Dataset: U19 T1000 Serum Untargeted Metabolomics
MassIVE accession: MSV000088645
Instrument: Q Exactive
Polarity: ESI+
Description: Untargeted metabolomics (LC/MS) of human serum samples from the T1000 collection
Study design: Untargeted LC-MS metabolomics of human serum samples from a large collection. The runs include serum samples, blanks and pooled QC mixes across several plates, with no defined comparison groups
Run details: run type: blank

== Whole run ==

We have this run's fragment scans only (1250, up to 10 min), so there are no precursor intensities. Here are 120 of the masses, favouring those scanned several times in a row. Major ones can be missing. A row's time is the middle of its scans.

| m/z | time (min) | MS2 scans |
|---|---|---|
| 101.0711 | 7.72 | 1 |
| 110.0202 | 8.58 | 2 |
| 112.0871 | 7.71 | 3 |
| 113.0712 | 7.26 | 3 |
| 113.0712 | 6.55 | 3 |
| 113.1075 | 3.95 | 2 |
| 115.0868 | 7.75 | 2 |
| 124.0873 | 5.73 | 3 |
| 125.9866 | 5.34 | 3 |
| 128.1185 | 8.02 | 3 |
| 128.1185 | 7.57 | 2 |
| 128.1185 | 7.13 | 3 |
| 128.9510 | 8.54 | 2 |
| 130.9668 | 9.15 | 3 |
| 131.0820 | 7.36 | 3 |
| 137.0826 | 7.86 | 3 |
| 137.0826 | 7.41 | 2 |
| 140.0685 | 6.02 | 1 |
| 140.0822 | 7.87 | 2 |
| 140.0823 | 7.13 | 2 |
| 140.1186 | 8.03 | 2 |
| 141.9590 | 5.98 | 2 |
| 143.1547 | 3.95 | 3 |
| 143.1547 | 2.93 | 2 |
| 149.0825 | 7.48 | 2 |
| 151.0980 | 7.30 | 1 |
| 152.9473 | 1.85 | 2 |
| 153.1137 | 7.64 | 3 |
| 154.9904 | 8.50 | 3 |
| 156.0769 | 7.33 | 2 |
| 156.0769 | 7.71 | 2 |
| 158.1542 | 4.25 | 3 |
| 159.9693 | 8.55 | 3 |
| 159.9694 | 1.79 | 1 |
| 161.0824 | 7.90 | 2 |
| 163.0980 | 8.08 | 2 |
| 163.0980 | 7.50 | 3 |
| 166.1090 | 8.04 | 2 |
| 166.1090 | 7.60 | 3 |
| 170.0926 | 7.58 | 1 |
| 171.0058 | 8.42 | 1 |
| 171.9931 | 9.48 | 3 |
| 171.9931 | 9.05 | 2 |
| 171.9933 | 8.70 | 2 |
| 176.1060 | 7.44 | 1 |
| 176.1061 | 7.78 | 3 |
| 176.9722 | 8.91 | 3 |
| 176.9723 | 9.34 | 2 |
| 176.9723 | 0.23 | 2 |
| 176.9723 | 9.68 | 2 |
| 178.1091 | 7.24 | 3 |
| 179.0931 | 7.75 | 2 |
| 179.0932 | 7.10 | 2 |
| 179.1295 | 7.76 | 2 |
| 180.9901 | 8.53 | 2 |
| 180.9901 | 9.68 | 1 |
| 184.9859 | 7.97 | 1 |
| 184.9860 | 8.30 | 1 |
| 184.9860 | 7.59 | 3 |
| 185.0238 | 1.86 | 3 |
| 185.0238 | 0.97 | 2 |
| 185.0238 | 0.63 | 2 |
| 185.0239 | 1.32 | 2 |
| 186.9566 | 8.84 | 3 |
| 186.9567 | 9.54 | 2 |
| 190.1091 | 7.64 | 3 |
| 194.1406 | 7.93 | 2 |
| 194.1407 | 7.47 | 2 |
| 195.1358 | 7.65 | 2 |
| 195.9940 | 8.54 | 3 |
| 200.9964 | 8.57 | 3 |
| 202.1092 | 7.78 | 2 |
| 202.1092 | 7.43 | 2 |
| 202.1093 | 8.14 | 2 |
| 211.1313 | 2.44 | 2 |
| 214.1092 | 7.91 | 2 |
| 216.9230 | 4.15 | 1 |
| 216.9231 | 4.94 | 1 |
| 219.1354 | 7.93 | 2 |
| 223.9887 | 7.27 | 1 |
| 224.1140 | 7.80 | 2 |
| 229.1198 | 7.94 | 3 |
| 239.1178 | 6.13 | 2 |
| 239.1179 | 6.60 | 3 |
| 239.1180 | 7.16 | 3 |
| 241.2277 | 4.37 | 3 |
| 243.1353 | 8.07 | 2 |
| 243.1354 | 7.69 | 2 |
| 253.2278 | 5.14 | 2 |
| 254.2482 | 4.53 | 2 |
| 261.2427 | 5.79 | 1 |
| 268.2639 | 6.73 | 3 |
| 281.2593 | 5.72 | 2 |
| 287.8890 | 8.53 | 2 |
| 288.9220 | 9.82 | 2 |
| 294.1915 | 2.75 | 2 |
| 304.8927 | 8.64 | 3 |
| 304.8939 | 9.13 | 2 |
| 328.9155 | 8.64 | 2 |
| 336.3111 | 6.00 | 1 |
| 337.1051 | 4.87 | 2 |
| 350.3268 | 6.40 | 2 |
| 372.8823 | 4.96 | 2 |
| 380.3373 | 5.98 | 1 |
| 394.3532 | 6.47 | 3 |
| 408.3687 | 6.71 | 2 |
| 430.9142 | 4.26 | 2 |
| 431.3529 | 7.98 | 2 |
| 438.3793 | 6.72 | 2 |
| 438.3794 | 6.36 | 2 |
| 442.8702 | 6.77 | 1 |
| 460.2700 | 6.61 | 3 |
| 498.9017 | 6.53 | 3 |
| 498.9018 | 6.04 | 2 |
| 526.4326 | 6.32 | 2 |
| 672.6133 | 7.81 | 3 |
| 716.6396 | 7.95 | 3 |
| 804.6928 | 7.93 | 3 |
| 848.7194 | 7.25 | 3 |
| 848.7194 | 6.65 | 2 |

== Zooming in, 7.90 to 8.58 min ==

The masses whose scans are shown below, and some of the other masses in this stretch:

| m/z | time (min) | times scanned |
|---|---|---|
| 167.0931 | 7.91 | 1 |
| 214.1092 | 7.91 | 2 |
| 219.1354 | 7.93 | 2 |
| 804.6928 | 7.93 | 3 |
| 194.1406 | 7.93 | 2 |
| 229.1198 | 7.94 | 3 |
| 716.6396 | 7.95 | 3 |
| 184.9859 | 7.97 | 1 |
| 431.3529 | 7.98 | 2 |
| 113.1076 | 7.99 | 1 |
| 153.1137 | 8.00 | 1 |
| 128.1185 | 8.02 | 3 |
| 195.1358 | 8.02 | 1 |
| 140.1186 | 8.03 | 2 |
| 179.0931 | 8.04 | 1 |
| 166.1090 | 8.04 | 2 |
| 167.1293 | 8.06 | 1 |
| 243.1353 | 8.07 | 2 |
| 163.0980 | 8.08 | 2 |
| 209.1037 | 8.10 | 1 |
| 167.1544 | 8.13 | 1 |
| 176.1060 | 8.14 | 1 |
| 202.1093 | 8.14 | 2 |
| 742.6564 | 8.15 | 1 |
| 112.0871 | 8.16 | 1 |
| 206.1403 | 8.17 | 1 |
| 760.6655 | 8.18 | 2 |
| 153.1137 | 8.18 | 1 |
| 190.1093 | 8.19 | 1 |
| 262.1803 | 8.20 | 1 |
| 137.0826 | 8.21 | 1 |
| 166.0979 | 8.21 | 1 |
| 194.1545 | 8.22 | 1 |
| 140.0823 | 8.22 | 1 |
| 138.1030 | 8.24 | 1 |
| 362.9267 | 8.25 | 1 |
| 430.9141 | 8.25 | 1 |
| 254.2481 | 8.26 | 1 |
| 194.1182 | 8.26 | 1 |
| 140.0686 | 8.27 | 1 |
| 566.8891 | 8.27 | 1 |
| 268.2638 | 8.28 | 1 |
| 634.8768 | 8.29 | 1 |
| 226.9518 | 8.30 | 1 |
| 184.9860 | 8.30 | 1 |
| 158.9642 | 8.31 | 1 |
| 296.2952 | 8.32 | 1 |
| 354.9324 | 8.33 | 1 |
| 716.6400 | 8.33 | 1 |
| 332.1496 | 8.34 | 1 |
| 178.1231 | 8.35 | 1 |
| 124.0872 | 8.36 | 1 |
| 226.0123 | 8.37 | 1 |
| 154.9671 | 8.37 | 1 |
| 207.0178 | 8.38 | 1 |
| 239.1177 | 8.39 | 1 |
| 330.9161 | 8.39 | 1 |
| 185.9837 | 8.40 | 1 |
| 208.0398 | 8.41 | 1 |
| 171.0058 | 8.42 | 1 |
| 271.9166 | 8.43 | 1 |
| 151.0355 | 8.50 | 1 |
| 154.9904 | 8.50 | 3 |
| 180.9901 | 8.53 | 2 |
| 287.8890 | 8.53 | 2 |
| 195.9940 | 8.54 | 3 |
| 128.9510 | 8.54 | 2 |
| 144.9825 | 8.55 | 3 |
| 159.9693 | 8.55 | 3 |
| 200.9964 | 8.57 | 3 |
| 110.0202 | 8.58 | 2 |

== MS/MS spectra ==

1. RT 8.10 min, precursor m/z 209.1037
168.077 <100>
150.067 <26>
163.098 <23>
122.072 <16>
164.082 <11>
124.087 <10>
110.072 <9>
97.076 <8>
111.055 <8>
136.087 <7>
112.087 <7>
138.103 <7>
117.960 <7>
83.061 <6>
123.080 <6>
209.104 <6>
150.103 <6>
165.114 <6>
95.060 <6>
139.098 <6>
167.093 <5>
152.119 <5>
Tentative composition C9H13N4O2+. Estimated probability 0.88.
Assigned peaks:
  83.061 = C4H7N2+
  95.060 = C5H7N2+
  97.076 = C5H9N2+
  110.072 = C5H8N3+ loss of C4H5NO2
  111.055 = C5H7N2O+ loss of C4H6N2O
  112.087 = C5H10N3+ loss of C4H3NO2
  122.072 = C6H8N3+ loss of C3H5NO2
  124.087 = C6H10N3+ loss of C3H3NO2
  136.087 = C7H10N3+ loss of C2H3NO2
  138.103 = C7H12N3+ loss of C2HNO2
  139.098 = C6H11N4+ loss of C3H2O2
  150.067 = C7H8N3O+ loss of C2H5NO
  150.103 = C8H12N3+ loss of CHNO2
  163.098 = C8H11N4+ loss of CH2O2
  164.082 = C8H10N3O+ loss of CH3NO
  165.114 = C8H13N4+ loss of CO2
  167.093 = C7H11N4O+ loss of C2H2O
  168.077 = C7H10N3O2+ loss of C2H3N
  209.104 = precursor

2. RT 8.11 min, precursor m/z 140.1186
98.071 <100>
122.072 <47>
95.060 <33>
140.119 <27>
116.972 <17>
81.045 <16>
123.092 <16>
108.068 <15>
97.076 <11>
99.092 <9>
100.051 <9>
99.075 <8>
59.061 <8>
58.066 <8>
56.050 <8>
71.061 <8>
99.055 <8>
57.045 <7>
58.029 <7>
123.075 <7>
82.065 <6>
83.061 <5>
Ion C7H14N3+, likely [M+H]+ of C7H13N3; structure open. Estimated probability 0.87.
Assigned peaks:
  56.050 = C3H6N+ loss of C4H8N2
  57.045 = C2H5N2+ loss of C5H9N
  58.066 = C3H8N+ loss of C4H6N2
  59.061 = C2H7N2+ loss of C5H7N
  71.061 = C3H7N2+ loss of C4H7N
  81.045 = C4H5N2+ loss of C3H9N
  82.065 = C5H8N+ loss of C2H6N2
  83.061 = C4H7N2+ loss of C3H7N
  95.060 = C5H7N2+ loss of C2H7N
  97.076 = C5H9N2+ loss of C2H5N
  98.071 = C4H8N3+ loss of C3H6
  99.092 = C5H11N2+ loss of C2H3N
  108.068 = C6H8N2+•
  123.092 = C7H11N2+ loss of NH3
  140.119 = precursor

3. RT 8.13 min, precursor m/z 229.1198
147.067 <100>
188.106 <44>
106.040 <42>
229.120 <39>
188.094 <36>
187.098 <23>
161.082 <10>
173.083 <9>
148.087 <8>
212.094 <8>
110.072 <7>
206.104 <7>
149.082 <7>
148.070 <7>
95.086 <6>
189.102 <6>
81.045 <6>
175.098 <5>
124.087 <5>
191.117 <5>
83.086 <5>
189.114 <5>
Tentative composition C11H13N6+. This spectrum alone may not be enough to confirm it. Estimated probability 0.68.
Assigned peaks:
  81.045 = C4H5N2+
  95.086 = C7H11+
  106.040 = C5H4N3+
  110.072 = C5H8N3+
  124.087 = C6H10N3+
  147.067 = C7H7N4+ loss of C4H6N2
  148.087 = C8H10N3+ loss of C3H3N3
  149.082 = C7H9N4+ loss of C4H4N2
  161.082 = C8H9N4+ loss of C3H4N2
  173.083 = C9H9N4+ loss of C2H4N2
  175.098 = C9H11N4+ loss of C2H2N2
  187.098 = C10H11N4+ loss of CH2N2
  188.094 = C9H10N5+ loss of C2H3N
  188.106 = C10H12N4+•
  189.114 = C10H13N4+ loss of CN2
  212.094 = C11H10N5+ loss of NH3
  229.120 = precursor

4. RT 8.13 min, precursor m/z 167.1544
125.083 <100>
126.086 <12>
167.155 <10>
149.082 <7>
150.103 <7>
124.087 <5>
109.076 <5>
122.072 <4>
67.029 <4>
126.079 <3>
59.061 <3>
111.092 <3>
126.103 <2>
Tentative composition C10H19N2+. This ion alone may not settle the call. Much of the strong signal is not assigned to this ion.

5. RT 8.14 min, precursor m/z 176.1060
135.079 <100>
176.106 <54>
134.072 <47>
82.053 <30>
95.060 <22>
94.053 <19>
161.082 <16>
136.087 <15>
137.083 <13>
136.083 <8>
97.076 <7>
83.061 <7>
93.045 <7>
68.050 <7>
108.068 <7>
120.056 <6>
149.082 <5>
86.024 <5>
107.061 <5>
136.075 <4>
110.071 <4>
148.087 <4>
By mass alone: 161.082 C8H9N4+, 149.082 C7H9N4+, 137.083 C6H9N4+, 136.087 C7H10N3+, 134.072 C7H8N3+, 120.056 C6H6N3+, 68.050 C4H6N+. Formula: undetermined. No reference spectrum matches.

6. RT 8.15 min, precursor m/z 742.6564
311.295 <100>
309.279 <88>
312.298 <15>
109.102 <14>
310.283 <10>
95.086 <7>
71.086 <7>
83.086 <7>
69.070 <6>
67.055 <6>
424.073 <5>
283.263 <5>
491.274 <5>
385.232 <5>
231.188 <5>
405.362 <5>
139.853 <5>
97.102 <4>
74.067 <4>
Tentative composition C44H88NO7+. This ion alone may not settle the call. Estimated probability 0.84.
Assigned peaks:
  67.055 = C5H7+
  69.070 = C5H9+
  71.086 = C5H11+
  83.086 = C6H11+
  95.086 = C7H11+
  97.102 = C7H13+
  109.102 = C8H13+
  309.279 = C20H37O2+
  311.295 = C20H39O2+

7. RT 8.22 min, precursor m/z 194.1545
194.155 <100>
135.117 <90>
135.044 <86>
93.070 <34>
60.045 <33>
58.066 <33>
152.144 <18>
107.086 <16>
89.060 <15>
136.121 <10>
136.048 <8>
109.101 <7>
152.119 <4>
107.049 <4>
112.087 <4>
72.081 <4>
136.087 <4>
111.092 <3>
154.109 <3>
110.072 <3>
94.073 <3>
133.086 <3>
Ion C12H20NO+, likely [M+H]+ of C12H19NO; structure open. Estimated probability 0.84.
Assigned peaks:
  58.066 = C3H8N+
  60.045 = C2H6NO+
  93.070 = C7H9+
  107.049 = C7H7O+ loss of C5H13N
  107.086 = C8H11+ loss of C4H9NO
  109.101 = C8H13+ loss of C4H7NO
  135.117 = C10H15+ loss of C2H5NO
  152.144 = C10H18N+ loss of C2H2O
  194.155 = precursor
Chance of each structure for C12H19NO [M+H]+:
  N-(1-adamantyl)acetamide, CC(=O)NC12CC3CC(CC(C3)C1)C2 6%
  N-(4,7,7-trimethyl-3-bicyclo[4.1.0]hept-4-enyl)acetamide, CC(=O)NC1CC2C(C=C1C)C2(C)C 4%
  none of these 90%

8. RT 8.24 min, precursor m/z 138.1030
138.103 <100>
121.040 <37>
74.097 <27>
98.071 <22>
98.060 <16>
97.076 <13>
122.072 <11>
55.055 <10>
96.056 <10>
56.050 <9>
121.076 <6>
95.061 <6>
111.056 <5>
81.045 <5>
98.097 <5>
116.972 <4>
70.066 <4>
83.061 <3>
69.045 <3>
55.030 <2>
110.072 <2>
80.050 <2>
Composition C7H12N3+; not identified further. A better scan would help confirm this. Estimated probability 0.94.
Assigned peaks:
  55.030 = C2H3N2+ loss of C5H9N
  55.055 = C4H7+ loss of C3H5N3
  56.050 = C3H6N+ loss of C4H6N2
  69.045 = C3H5N2+ loss of C4H7N
  70.066 = C4H8N+ loss of C3H4N2
  80.050 = C5H6N+ loss of C2H6N2
  81.045 = C4H5N2+ loss of C3H7N
  83.061 = C4H7N2+ loss of C3H5N
  95.061 = C5H7N2+ loss of C2H5N
  96.056 = C4H6N3+ loss of C3H6
  97.076 = C5H9N2+ loss of C2H3N
  98.071 = C4H8N3+ loss of C3H4
  98.097 = C6H12N+ loss of CN2
  110.072 = C5H8N3+ loss of C2H4
  121.076 = C7H9N2+ loss of NH3
  122.072 = C6H8N3+ loss of CH4
  138.103 = precursor

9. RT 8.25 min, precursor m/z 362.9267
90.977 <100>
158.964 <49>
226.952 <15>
Likely salt cluster ion. Estimated probability 0.94.

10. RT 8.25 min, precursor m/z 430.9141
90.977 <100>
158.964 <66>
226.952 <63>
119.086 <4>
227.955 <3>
Likely salt cluster ion. Estimated probability 0.84.

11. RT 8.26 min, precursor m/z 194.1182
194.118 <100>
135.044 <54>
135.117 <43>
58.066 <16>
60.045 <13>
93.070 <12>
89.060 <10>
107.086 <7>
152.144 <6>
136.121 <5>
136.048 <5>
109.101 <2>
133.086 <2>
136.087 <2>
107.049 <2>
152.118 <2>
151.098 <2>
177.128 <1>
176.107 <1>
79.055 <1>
Tentative composition C11H16NO2+. Estimated probability 0.80.
Assigned peaks:
  58.066 = C3H8N+
  60.045 = C2H6NO+
  93.070 = C7H9+
  107.086 = C8H11+ loss of C3H5NO2
  109.101 = C8H13+ loss of C3H3NO2
  135.044 = C8H7O2+ loss of C3H9N
  135.117 = C10H15+ loss of CHNO2
  194.118 = precursor

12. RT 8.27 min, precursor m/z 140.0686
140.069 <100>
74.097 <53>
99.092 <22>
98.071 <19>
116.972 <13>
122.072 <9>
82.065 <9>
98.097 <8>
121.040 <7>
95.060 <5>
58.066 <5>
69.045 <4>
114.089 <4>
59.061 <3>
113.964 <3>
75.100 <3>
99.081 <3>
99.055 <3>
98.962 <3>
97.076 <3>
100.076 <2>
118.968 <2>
By mass alone: 99.055 C4H7N2O+, 98.071 C4H8N3+, 95.060 C5H7N2+, 69.045 C3H5N2+, 59.061 C2H7N2+, 58.066 C3H8N+. Formula: undetermined. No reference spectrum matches.

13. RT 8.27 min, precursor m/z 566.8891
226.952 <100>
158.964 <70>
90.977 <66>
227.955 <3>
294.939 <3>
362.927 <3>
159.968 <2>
Likely salt cluster ion. Estimated probability 0.80.

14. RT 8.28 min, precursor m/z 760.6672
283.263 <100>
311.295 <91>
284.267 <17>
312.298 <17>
Likely CCCCCCCCCCCCCCCCCC(=O)OCCOCCOCCOCCOCCOC(=O)CCCCCCCCCCCCCCC or a close isomer (C44H86O8, [M+NH4]+). Estimated probability 0.78.
Assigned peaks:
  283.263 = C18H35O2+
  311.295 = C20H39O2+

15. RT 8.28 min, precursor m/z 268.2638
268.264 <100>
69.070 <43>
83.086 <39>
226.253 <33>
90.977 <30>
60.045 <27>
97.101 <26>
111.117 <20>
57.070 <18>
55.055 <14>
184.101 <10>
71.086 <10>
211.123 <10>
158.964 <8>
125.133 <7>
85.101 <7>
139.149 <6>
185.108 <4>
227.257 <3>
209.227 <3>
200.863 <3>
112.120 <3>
Tentative composition C17H34NO+. Estimated probability 0.88.
Assigned peaks:
  55.055 = C4H7+
  57.070 = C4H9+
  60.045 = C2H6NO+
  69.070 = C5H9+
  71.086 = C5H11+
  83.086 = C6H11+
  85.101 = C6H13+
  97.101 = C7H13+
  111.117 = C8H15+
  125.133 = C9H17+
  139.149 = C10H19+
  209.227 = C15H29+ loss of C2H5NO
  226.253 = C15H32N+ loss of C2H2O
  268.264 = precursor

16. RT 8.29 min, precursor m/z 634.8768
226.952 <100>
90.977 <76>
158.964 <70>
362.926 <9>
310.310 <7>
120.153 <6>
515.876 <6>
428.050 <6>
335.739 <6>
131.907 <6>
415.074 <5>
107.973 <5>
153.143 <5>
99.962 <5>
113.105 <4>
Likely salt cluster ion. Estimated probability 0.80.

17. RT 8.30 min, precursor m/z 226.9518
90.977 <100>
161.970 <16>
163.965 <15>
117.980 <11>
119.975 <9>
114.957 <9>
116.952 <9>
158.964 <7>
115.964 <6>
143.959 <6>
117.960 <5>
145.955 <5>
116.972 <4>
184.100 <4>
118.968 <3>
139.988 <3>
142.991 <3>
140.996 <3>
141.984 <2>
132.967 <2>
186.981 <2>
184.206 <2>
Likely salt cluster ion. Estimated probability 0.80.

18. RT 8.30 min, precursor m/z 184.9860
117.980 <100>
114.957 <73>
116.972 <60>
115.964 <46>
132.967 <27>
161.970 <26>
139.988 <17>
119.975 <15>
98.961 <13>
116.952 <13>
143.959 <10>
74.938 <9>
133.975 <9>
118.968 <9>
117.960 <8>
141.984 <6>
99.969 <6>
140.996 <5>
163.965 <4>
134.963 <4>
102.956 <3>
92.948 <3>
Likely inorganic or metal-containing ion. Estimated probability 0.80.

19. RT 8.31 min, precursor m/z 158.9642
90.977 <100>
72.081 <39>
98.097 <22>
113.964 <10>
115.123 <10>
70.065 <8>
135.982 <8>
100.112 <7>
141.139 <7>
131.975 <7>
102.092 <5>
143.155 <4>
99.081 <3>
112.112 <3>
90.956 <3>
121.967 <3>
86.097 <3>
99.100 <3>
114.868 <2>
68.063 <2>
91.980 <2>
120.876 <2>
Likely salt cluster ion. A better scan would help confirm this. Estimated probability 0.78.

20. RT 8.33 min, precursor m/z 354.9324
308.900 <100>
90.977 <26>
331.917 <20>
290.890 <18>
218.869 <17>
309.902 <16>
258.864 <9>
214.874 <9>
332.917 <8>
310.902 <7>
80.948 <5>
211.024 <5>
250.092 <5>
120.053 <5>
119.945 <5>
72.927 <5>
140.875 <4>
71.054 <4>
Likely inorganic or metal-containing ion. Estimated probability 0.80.

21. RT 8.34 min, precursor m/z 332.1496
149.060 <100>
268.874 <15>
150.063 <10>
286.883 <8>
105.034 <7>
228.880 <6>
Tentative composition C18H22NO5+. This ion alone may not settle the call. Estimated probability 0.82.
Assigned peaks:
  105.034 = C7H5O+
  149.060 = C9H9O2+

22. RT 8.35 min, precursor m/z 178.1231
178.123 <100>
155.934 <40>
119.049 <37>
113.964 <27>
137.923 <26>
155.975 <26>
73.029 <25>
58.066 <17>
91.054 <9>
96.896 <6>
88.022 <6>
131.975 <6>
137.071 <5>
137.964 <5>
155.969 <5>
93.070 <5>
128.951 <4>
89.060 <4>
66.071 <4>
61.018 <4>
Tentative composition C11H16NO+.

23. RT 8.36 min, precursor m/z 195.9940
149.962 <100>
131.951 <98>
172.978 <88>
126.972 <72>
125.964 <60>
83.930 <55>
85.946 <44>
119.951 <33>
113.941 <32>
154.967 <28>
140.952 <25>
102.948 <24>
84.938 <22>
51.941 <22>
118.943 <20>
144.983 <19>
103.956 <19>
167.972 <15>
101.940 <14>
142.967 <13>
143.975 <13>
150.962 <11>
Likely inorganic or metal-containing ion. Estimated probability 0.80.

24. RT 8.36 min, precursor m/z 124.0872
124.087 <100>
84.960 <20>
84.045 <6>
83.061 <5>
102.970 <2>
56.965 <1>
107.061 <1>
Composition C6H10N3+; not identified further. Possibly formed in the source.

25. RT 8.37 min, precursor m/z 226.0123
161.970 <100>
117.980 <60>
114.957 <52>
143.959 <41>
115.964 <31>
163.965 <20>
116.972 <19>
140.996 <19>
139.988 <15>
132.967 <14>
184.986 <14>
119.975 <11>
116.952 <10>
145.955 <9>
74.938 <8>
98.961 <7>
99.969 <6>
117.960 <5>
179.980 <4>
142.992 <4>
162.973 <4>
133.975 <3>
Likely inorganic or metal-containing ion. Estimated probability 0.80.

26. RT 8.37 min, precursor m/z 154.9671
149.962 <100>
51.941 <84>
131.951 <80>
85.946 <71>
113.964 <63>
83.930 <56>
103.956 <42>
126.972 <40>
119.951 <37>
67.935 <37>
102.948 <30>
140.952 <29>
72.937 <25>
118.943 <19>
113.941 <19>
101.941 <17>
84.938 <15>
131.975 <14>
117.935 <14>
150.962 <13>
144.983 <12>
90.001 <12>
Likely inorganic or metal-containing ion. Estimated probability 0.80.

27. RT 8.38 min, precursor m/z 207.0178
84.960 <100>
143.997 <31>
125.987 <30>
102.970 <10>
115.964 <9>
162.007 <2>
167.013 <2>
Likely inorganic or metal-containing ion. Estimated probability 0.80.

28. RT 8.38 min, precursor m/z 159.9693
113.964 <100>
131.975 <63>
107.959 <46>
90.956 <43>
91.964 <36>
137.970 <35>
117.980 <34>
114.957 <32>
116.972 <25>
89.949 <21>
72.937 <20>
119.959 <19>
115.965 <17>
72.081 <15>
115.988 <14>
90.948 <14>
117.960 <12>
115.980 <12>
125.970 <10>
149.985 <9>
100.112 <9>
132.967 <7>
Likely inorganic or metal-containing ion. Estimated probability 0.80.

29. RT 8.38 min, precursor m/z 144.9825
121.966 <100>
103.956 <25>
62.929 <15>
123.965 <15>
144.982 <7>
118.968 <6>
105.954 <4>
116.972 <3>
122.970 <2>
Likely inorganic or metal-containing ion. Estimated probability 0.80.

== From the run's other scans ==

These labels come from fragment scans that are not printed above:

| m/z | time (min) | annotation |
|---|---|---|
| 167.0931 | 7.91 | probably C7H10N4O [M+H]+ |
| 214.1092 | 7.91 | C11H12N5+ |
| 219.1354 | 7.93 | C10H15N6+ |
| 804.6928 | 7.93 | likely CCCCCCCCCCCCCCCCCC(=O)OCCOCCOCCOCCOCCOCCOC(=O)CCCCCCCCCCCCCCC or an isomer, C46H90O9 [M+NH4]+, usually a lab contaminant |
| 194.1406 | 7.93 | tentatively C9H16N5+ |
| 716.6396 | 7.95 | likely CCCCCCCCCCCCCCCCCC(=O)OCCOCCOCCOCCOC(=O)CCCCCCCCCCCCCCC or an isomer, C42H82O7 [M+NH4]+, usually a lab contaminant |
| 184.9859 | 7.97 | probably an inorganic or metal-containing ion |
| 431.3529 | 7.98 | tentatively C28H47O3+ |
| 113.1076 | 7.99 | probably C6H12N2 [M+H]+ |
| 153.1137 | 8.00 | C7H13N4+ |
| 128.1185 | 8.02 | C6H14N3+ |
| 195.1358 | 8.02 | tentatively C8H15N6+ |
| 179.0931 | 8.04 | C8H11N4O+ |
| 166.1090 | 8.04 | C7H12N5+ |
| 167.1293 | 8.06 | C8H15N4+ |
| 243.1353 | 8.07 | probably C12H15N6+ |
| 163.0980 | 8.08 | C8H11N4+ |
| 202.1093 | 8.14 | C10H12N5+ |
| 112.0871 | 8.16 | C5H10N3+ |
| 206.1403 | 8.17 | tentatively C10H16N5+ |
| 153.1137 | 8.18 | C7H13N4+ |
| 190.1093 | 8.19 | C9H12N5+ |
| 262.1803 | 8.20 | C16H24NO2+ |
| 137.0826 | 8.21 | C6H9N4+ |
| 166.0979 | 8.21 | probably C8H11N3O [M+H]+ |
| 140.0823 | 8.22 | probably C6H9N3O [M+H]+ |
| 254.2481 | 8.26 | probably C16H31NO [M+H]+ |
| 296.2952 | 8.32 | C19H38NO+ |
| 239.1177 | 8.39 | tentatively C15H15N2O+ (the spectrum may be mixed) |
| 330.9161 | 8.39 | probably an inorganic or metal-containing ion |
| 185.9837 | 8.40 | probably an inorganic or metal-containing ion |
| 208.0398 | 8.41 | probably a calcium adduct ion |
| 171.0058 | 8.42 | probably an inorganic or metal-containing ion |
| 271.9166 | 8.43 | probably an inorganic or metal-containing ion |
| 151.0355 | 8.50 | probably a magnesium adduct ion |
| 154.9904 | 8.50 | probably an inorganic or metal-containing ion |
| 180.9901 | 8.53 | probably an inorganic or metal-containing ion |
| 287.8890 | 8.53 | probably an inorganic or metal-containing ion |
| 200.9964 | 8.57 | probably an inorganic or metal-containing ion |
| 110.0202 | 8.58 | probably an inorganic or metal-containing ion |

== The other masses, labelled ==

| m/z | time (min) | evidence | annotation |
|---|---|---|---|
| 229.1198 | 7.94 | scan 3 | tentatively C11H13N6+ |
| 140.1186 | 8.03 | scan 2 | probably C7H13N3 [M+H]+ |
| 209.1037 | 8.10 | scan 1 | tentatively C9H13N4O2+ |
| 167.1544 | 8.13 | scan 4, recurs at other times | tentatively C10H19N2+ (the spectrum may be mixed) (perhaps background, or a peak's tail) |
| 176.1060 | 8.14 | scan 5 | no label |
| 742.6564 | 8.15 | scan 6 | tentatively C44H88NO7+ |
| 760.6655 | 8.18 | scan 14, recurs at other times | likely CCCCCCCCCCCCCCCCCC(=O)OCCOCCOCCOCCOCCOC(=O)CCCCCCCCCCCCCCC or an isomer, C44H86O8 [M+NH4]+, usually a lab contaminant (perhaps background, or a peak's tail) |
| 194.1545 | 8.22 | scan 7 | probably C12H19NO [M+H]+ |
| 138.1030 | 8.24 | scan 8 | probably C7H12N3+ |
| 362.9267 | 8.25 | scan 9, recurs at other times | probably a salt cluster ion (perhaps background, or a peak's tail) |
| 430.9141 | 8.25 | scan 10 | probably a salt cluster ion |
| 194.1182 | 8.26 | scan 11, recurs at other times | tentatively C11H16NO2+ (perhaps background, or a peak's tail) |
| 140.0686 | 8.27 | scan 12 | no label |
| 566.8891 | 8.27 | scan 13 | probably a salt cluster ion |
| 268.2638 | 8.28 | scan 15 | tentatively C17H34NO+ |
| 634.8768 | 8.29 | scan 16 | probably a salt cluster ion |
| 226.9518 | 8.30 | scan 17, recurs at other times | probably a salt cluster ion (perhaps background, or a peak's tail) |
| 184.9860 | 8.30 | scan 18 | probably an inorganic or metal-containing ion |
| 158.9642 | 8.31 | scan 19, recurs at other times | probably a salt cluster ion (perhaps background, or a peak's tail) |
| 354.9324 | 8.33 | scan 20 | probably an inorganic or metal-containing ion |
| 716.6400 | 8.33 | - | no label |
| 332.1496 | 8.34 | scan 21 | tentatively C18H22NO5+ |
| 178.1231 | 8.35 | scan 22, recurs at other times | tentatively C11H16NO+ (perhaps background, or a peak's tail) |
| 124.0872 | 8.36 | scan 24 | probably C6H10N3+ |
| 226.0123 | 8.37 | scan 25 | probably an inorganic or metal-containing ion |
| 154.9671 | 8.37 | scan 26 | probably an inorganic or metal-containing ion |
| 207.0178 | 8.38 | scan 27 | probably an inorganic or metal-containing ion |
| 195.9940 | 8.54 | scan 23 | probably an inorganic or metal-containing ion |
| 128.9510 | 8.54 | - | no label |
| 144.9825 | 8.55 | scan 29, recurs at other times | probably an inorganic or metal-containing ion (perhaps background, or a peak's tail) |
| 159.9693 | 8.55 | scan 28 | probably an inorganic or metal-containing ion |